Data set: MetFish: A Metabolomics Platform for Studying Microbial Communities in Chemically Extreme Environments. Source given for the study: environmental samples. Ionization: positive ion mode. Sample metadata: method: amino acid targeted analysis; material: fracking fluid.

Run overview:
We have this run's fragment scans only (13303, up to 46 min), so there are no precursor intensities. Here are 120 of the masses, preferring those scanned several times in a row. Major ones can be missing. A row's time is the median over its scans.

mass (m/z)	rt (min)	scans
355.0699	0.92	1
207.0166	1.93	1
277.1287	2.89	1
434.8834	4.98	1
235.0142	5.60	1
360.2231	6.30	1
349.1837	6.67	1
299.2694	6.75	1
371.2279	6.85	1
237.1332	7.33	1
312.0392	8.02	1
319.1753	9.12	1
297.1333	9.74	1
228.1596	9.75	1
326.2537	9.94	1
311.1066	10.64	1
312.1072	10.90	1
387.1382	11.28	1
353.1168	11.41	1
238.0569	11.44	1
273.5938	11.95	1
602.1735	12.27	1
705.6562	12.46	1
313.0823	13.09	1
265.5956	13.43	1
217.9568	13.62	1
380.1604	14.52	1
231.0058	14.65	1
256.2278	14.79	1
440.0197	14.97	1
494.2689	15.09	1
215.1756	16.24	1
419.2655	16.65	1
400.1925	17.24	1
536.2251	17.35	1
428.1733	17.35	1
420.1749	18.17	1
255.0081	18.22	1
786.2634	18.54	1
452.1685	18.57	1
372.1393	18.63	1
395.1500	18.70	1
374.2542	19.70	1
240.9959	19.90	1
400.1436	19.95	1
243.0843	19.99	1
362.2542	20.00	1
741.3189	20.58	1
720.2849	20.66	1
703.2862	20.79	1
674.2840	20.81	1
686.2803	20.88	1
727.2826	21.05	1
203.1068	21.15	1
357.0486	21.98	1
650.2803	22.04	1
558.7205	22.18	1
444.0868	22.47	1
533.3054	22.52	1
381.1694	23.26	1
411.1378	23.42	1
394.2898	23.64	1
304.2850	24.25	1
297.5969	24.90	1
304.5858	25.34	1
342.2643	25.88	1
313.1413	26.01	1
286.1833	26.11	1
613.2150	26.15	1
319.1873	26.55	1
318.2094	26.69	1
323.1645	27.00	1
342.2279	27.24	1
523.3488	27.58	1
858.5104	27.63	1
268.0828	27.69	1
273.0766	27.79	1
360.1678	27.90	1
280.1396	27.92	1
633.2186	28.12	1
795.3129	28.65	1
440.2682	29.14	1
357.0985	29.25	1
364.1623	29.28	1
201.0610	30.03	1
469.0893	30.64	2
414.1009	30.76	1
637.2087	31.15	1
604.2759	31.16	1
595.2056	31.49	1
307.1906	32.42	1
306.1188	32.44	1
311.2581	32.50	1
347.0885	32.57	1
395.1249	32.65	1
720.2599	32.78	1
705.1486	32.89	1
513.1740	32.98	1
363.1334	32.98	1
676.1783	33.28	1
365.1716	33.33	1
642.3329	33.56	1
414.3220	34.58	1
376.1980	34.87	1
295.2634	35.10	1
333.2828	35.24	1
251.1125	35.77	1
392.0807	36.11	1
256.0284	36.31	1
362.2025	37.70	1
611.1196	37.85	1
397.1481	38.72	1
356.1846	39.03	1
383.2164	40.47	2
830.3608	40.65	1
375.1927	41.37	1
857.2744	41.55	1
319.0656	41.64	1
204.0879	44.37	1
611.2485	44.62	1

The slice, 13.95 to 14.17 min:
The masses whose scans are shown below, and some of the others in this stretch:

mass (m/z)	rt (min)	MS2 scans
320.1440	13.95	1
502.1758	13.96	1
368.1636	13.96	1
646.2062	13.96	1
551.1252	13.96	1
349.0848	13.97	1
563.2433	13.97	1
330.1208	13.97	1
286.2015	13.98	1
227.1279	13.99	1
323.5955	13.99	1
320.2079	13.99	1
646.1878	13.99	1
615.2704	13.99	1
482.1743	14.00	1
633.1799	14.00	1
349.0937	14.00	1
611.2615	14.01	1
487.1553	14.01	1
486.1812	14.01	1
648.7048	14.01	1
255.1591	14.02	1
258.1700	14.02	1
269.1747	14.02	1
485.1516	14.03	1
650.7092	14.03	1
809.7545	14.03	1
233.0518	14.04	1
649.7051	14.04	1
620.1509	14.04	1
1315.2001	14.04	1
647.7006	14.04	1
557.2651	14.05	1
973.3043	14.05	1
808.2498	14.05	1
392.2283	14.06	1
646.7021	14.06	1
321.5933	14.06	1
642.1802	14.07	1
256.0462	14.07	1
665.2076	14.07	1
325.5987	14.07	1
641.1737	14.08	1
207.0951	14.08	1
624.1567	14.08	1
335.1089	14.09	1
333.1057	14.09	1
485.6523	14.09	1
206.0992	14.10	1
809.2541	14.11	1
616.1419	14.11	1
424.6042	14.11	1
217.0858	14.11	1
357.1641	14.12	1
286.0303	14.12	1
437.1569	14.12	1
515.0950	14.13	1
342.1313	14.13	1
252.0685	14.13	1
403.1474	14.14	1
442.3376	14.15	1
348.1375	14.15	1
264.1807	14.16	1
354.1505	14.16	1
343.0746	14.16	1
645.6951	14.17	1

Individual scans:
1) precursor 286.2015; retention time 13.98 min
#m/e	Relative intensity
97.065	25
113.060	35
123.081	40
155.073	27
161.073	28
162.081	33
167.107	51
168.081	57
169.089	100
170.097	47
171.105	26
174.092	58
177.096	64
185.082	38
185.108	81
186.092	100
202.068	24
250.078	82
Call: Tentative composition C15H28NO4+.

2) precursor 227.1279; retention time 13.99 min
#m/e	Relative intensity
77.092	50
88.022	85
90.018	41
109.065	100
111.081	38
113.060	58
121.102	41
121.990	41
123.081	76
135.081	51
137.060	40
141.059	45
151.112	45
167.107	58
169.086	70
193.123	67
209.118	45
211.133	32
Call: Likely formula C12H18O4 ([M+H]+, ion C12H19O4+).
Peak assignments:
  109.065 = C7H9O+ (loss of C5H10O3)
  111.081 = C7H11O+ (loss of C5H8O3)
  113.060 = C6H9O2+ (loss of C6H10O2)
  121.102 = C9H13+ (loss of C3H6O4)
  123.081 = C8H11O+ (loss of C4H8O3)
  135.081 = C9H11O+ (loss of C3H8O3)
  137.060 = C8H9O2+ (loss of C4H10O2)
  151.112 = C10H15O+ (loss of C2H4O3)
  167.107 = C10H15O2+ (loss of C2H4O2)
  169.086 = C9H13O3+ (loss of C3H6O)
  209.118 = C12H17O3+ (loss of H2O)

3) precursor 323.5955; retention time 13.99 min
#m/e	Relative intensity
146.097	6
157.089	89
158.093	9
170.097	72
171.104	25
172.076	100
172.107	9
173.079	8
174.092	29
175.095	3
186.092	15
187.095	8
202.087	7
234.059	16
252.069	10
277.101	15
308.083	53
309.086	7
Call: No annotation.

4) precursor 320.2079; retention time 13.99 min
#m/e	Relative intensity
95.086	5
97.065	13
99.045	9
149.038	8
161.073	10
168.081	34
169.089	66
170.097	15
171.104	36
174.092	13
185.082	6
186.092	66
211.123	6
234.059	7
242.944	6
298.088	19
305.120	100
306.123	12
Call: Tentative composition C15H30NO6+. This spectrum alone may not be enough to confirm it.

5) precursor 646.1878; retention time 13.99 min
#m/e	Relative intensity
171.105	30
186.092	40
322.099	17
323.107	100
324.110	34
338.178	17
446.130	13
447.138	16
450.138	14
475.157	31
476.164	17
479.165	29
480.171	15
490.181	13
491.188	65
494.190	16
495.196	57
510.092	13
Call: No confident match or formula.

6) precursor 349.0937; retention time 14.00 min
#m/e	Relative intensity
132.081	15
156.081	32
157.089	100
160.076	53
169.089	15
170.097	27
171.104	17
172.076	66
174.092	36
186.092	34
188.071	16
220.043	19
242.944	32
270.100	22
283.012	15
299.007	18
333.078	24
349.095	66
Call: Fragments with one fitting formula: 156.081 C11H10N+, 132.081 C9H10N+.

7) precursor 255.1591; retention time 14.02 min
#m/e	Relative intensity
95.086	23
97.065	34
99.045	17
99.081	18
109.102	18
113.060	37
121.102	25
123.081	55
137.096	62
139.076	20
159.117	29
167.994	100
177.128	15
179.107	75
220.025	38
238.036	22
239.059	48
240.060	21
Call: Likely formula C14H22O4 ([M+H]+, ion C14H23O4+).
Peak assignments:
  95.086 = C7H11+ (loss of C7H12O4)
  97.065 = C6H9O+ (loss of C8H14O3)
  99.045 = C5H7O2+ (loss of C9H16O2)
  99.081 = C6H11O+ (loss of C8H12O3)
  109.102 = C8H13+ (loss of C6H10O4)
  113.060 = C6H9O2+ (loss of C8H14O2)
  121.102 = C9H13+ (loss of C5H10O4)
  123.081 = C8H11O+ (loss of C6H12O3)
  137.096 = C9H13O+ (loss of C5H10O3)
  139.076 = C8H11O2+ (loss of C6H12O2)
  159.117 = C12H15+
  177.128 = C12H17O+ (loss of C2H6O3)
  179.107 = C11H15O2+ (loss of C3H8O2)

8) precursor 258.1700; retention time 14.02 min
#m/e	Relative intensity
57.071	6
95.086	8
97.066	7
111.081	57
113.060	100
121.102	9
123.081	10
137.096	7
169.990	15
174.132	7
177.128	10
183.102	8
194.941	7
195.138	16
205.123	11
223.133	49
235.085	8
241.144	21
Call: Ion formula C13H24NO4+; adduct and structure open.
Peak assignments:
  57.071 = C4H9+
  95.086 = C7H11+ (loss of C6H13NO4)
  97.066 = C6H9O+ (loss of C7H15NO3)
  111.081 = C7H11O+ (loss of C6H13NO3)
  113.060 = C6H9O2+ (loss of C7H15NO2)
  121.102 = C9H13+ (loss of C4H11NO4)
  123.081 = C8H11O+ (loss of C5H13NO3)
  137.096 = C9H13O+ (loss of C4H11NO3)
  177.128 = C12H17O+
  183.102 = C10H15O3+ (loss of C3H9NO)
  195.138 = C12H19O2+ (loss of CH5NO2)
  205.123 = C13H17O2+ (loss of 2 H2O + NH3)
  223.133 = C13H19O3+ (loss of H2O + NH3)
  241.144 = C13H21O4+ (loss of NH3)

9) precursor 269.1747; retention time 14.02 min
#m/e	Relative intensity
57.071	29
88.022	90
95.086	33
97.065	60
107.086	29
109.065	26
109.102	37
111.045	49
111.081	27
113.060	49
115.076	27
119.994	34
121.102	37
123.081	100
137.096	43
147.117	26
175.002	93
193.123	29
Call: Ion formula C15H25O4+; adduct and structure open.
Peak assignments:
  57.071 = C4H9+
  95.086 = C7H11+ (loss of C8H14O4)
  97.065 = C6H9O+ (loss of C9H16O3)
  107.086 = C8H11+ (loss of C7H14O4)
  109.065 = C7H9O+ (loss of C8H16O3)
  109.102 = C8H13+ (loss of C7H12O4)
  111.045 = C6H7O2+ (loss of C9H18O2)
  111.081 = C7H11O+ (loss of C8H14O3)
  113.060 = C6H9O2+ (loss of C9H16O2)
  115.076 = C6H11O2+ (loss of C9H14O2)
  121.102 = C9H13+ (loss of C6H12O4)
  123.081 = C8H11O+ (loss of C7H14O3)
  137.096 = C9H13O+ (loss of C6H12O3)
  147.117 = C11H15+ (loss of C4H10O4)
  193.123 = C12H17O2+ (loss of C3H8O2)

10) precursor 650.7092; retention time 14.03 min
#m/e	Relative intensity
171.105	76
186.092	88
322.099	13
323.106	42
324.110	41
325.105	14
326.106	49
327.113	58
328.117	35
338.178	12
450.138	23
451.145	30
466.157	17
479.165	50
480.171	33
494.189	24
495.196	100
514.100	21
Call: Not annotated.

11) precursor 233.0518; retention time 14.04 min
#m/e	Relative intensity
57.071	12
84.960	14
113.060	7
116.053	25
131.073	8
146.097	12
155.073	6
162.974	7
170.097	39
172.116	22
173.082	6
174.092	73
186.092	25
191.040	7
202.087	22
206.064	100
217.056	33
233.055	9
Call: No confident match or formula.

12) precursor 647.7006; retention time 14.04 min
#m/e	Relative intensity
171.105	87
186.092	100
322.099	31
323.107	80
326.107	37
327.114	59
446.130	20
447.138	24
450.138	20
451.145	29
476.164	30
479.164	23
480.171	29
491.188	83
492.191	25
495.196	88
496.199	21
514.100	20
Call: No annotation.

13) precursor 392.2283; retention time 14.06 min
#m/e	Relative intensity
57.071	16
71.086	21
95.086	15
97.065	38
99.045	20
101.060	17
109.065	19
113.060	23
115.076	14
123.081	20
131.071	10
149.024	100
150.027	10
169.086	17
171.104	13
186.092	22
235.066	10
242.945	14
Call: Ion formula C18H34NO8+; adduct and structure open.
Peak assignments:
  57.071 = C4H9+
  71.086 = C5H11+
  95.086 = C7H11+
  97.065 = C6H9O+
  99.045 = C5H7O2+
  101.060 = C5H9O2+
  109.065 = C7H9O+
  113.060 = C6H9O2+
  115.076 = C6H11O2+
  123.081 = C8H11O+
  131.071 = C6H11O3+
  149.024 = C8H5O3+
  169.086 = C9H13O3+
  186.092 = C12H12NO+

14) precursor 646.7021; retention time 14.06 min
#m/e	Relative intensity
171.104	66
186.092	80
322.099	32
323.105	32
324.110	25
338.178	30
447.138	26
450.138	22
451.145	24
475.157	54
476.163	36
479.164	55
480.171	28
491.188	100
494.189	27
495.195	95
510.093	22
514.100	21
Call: Not annotated.

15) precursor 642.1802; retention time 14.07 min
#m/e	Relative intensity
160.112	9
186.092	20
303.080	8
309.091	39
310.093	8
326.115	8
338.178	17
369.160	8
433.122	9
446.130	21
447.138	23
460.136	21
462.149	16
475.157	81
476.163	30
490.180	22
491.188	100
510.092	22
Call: Candidate ion formulas, none certain: C24H37NO17P+ 0.15. Fragments with one fitting formula: 160.112 C11H14N+.

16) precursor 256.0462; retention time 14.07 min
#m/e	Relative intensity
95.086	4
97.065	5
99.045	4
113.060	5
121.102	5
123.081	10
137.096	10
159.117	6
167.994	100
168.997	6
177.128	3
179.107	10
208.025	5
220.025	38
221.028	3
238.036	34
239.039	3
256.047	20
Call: Likely formula C11H13NO2S2 ([M+H]+, ion C11H14NO2S2+). Likely class: Benzothiazoles.
Peak assignments:
  97.065 = C6H9O+ (loss of C5H5NOS2)
  113.060 = C6H9O2+ (loss of C5H5NS2)
  121.102 = C9H13+ (loss of C2HNO2S2)
  123.081 = C8H11O+ (loss of C3H3NOS2)
  137.096 = C9H13O+ (loss of C2HNOS2)
  167.994 = C7H6NS2+ (loss of C4H8O2)
  208.025 = C10H10NS2+ (loss of CH4O2)
  220.025 = C11H10NS2+ (loss of 2 H2O)
  238.036 = C11H12NOS2+ (loss of H2O)
  256.047 = C11H14NO2S2+ (precursor)
Structure candidates for C11H13NO2S2 [M+H]+, most likely first:
  0.12 CC(O)(CO)CSc1nc2ccccc2s1 (in silico)
  0.06 CC(CO)(CO)n1sc2ccccc2c1=S
  0.04 CC(CO)(CO)N=c1ssc2ccccc12
  0.78 none of these

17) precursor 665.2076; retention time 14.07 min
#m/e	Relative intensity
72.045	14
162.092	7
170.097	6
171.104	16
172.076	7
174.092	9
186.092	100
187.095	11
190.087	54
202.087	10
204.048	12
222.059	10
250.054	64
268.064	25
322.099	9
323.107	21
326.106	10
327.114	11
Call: Fragments with one fitting formula: 72.045 C3H6NO+.

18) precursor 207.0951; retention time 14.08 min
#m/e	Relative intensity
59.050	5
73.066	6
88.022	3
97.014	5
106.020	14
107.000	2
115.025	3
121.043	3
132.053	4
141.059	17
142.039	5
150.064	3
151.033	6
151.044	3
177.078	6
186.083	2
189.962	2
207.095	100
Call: Losses from the precursor: C4H8 to 151.033.

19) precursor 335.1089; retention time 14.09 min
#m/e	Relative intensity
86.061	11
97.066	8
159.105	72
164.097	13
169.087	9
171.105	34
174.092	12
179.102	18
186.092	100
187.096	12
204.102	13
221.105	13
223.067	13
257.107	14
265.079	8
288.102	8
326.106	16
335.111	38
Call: Fragments with one fitting formula: 169.087 C9H13O3+, 97.066 C6H9O+, 86.061 C4H8NO+.

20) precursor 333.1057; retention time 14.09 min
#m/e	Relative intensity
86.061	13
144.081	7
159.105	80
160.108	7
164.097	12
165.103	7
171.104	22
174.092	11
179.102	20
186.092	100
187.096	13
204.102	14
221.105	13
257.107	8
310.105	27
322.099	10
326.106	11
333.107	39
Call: Fragments with one fitting formula: 165.103 C9H13N2O+, 144.081 C10H10N+, 86.061 C4H8NO+.

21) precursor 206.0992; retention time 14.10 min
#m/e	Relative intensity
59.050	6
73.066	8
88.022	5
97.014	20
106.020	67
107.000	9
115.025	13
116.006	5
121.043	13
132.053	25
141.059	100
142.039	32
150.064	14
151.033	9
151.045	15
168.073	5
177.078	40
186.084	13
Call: No annotation.

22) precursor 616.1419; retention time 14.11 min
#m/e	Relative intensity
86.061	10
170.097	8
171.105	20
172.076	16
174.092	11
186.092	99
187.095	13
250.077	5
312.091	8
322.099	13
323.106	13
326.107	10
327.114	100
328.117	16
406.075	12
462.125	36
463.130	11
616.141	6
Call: Fragments with one fitting formula: 86.061 C4H8NO+.

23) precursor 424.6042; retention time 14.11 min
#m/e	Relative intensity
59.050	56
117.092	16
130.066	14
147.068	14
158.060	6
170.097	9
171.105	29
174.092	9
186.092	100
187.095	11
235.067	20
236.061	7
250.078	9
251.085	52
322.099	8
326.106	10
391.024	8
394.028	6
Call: Fragments with one fitting formula: 130.066 C9H8N+, 117.092 C6H13O2+, 59.050 C3H7O+.

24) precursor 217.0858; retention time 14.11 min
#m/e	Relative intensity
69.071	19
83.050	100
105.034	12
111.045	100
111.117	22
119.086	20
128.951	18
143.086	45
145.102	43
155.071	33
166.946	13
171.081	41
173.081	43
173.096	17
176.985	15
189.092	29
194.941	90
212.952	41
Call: Ion formula C13H13O3+; adduct and structure open.
Peak assignments:
  69.071 = C5H9+ (loss of C8H4O3)
  83.050 = C5H7O+ (loss of C8H6O2)
  105.034 = C7H5O+ (loss of C6H8O2)
  111.045 = C6H7O2+ (loss of C7H6O)
  119.086 = C9H11+ (loss of C4H2O3)
  143.086 = C11H11+ (loss of C2H2O3)
  145.102 = C11H13+ (loss of C2O3)
  171.081 = C12H11O+ (loss of CH2O2)
  173.096 = C12H13O+ (loss of CO2)
  189.092 = C12H13O2+ (loss of CO)

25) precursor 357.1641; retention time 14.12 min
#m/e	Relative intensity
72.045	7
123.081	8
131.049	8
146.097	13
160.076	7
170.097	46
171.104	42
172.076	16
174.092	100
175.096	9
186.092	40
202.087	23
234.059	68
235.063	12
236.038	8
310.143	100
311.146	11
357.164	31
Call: Fragments with one fitting formula: 146.097 C10H12N+, 123.081 C8H11O+, 72.045 C3H6NO+.

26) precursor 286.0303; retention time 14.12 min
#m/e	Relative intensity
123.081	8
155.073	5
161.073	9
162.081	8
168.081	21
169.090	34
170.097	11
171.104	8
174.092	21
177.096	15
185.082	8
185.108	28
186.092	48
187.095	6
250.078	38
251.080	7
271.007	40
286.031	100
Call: Unknown.

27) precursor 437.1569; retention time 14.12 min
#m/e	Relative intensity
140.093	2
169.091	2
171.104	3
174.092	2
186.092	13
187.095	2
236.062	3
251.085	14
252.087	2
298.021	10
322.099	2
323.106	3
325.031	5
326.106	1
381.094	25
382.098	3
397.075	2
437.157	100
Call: Losses from the precursor: C4H8 to 381.094.

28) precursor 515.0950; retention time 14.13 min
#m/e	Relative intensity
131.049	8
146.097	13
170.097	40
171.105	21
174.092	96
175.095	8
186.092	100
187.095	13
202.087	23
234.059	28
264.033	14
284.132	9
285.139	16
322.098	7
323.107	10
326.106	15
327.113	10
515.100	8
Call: Fragments with one fitting formula: 146.097 C10H12N+.

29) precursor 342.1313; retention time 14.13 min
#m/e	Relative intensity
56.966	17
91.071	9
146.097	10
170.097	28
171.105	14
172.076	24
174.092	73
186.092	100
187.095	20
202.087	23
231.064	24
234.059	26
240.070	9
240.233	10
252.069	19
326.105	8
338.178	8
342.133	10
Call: Tentative composition C17H21NNaO5+.
Peak assignments:
  146.097 = C10H12N+ (loss of C7H9NaO5)
  172.076 = C11H10NO+ (loss of C6H11NaO4)
  186.092 = C12H12NO+ (loss of C5H9NaO4)
  202.087 = C12H12NO2+ (loss of C5H9NaO3)
  231.064 = C11H12NaO4+ (loss of C6H9NO)
  342.133 = C17H21NNaO5+ (precursor)

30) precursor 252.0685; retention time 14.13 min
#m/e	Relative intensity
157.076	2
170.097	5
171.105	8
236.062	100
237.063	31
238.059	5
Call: Tentative composition C12H14NO3S+. A better scan would help confirm this.

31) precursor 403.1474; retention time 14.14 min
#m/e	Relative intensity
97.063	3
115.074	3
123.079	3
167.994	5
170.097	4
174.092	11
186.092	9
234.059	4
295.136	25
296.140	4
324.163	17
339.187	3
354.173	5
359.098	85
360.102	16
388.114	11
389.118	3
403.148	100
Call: Candidate ion formulas, none certain: C16H27N4O4S2+ 0.08.

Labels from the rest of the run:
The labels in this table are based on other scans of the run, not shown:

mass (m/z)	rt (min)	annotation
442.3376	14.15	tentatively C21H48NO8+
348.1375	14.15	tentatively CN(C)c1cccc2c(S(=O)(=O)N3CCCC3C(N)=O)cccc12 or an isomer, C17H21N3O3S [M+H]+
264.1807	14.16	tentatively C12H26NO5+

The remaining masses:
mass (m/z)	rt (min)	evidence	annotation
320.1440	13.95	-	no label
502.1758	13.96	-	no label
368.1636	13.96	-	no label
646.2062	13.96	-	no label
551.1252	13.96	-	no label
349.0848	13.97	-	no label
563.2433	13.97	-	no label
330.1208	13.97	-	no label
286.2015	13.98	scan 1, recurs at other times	tentatively C15H28NO4+ (perhaps background, or a peak's tail)
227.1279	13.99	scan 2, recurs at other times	probably C12H18O4 [M+H]+ (perhaps background, or a peak's tail)
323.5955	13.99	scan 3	no label
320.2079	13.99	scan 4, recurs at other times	tentatively C15H30NO6+ (perhaps background, or a peak's tail)
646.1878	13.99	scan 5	no label
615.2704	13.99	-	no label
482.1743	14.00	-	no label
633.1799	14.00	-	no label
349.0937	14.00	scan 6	no label
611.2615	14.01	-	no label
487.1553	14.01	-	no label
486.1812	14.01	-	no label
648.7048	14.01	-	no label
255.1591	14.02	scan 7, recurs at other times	probably C14H22O4 [M+H]+ (perhaps background, or a peak's tail)
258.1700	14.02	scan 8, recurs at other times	C13H24NO4+ (perhaps background, or a peak's tail)
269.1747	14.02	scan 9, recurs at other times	C15H25O4+ (perhaps background, or a peak's tail)
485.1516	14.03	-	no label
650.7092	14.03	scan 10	no label
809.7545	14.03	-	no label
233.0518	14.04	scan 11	no label
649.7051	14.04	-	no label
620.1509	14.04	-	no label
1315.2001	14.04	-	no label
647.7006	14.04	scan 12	no label
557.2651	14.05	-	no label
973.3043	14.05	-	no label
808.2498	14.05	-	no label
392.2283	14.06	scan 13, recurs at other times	C18H34NO8+ (perhaps background, or a peak's tail)
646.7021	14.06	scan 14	no label
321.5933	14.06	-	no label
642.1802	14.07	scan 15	no label
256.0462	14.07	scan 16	probably C11H13NO2S2 [M+H]+
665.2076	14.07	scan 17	no label
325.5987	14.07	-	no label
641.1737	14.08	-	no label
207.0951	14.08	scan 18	no label
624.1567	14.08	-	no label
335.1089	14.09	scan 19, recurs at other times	no label (perhaps background, or a peak's tail)
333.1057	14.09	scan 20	no label
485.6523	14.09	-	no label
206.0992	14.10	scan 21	no label
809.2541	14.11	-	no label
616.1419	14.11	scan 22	no label
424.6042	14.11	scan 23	no label
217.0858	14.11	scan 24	C13H13O3+
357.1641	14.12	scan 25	no label
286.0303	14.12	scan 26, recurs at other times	no label (perhaps background, or a peak's tail)
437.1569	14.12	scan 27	no label
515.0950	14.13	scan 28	no label
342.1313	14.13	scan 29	tentatively C17H21NNaO5+
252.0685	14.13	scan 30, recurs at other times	tentatively C12H14NO3S+ (perhaps background, or a peak's tail)
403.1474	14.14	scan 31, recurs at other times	no label (perhaps background, or a peak's tail)
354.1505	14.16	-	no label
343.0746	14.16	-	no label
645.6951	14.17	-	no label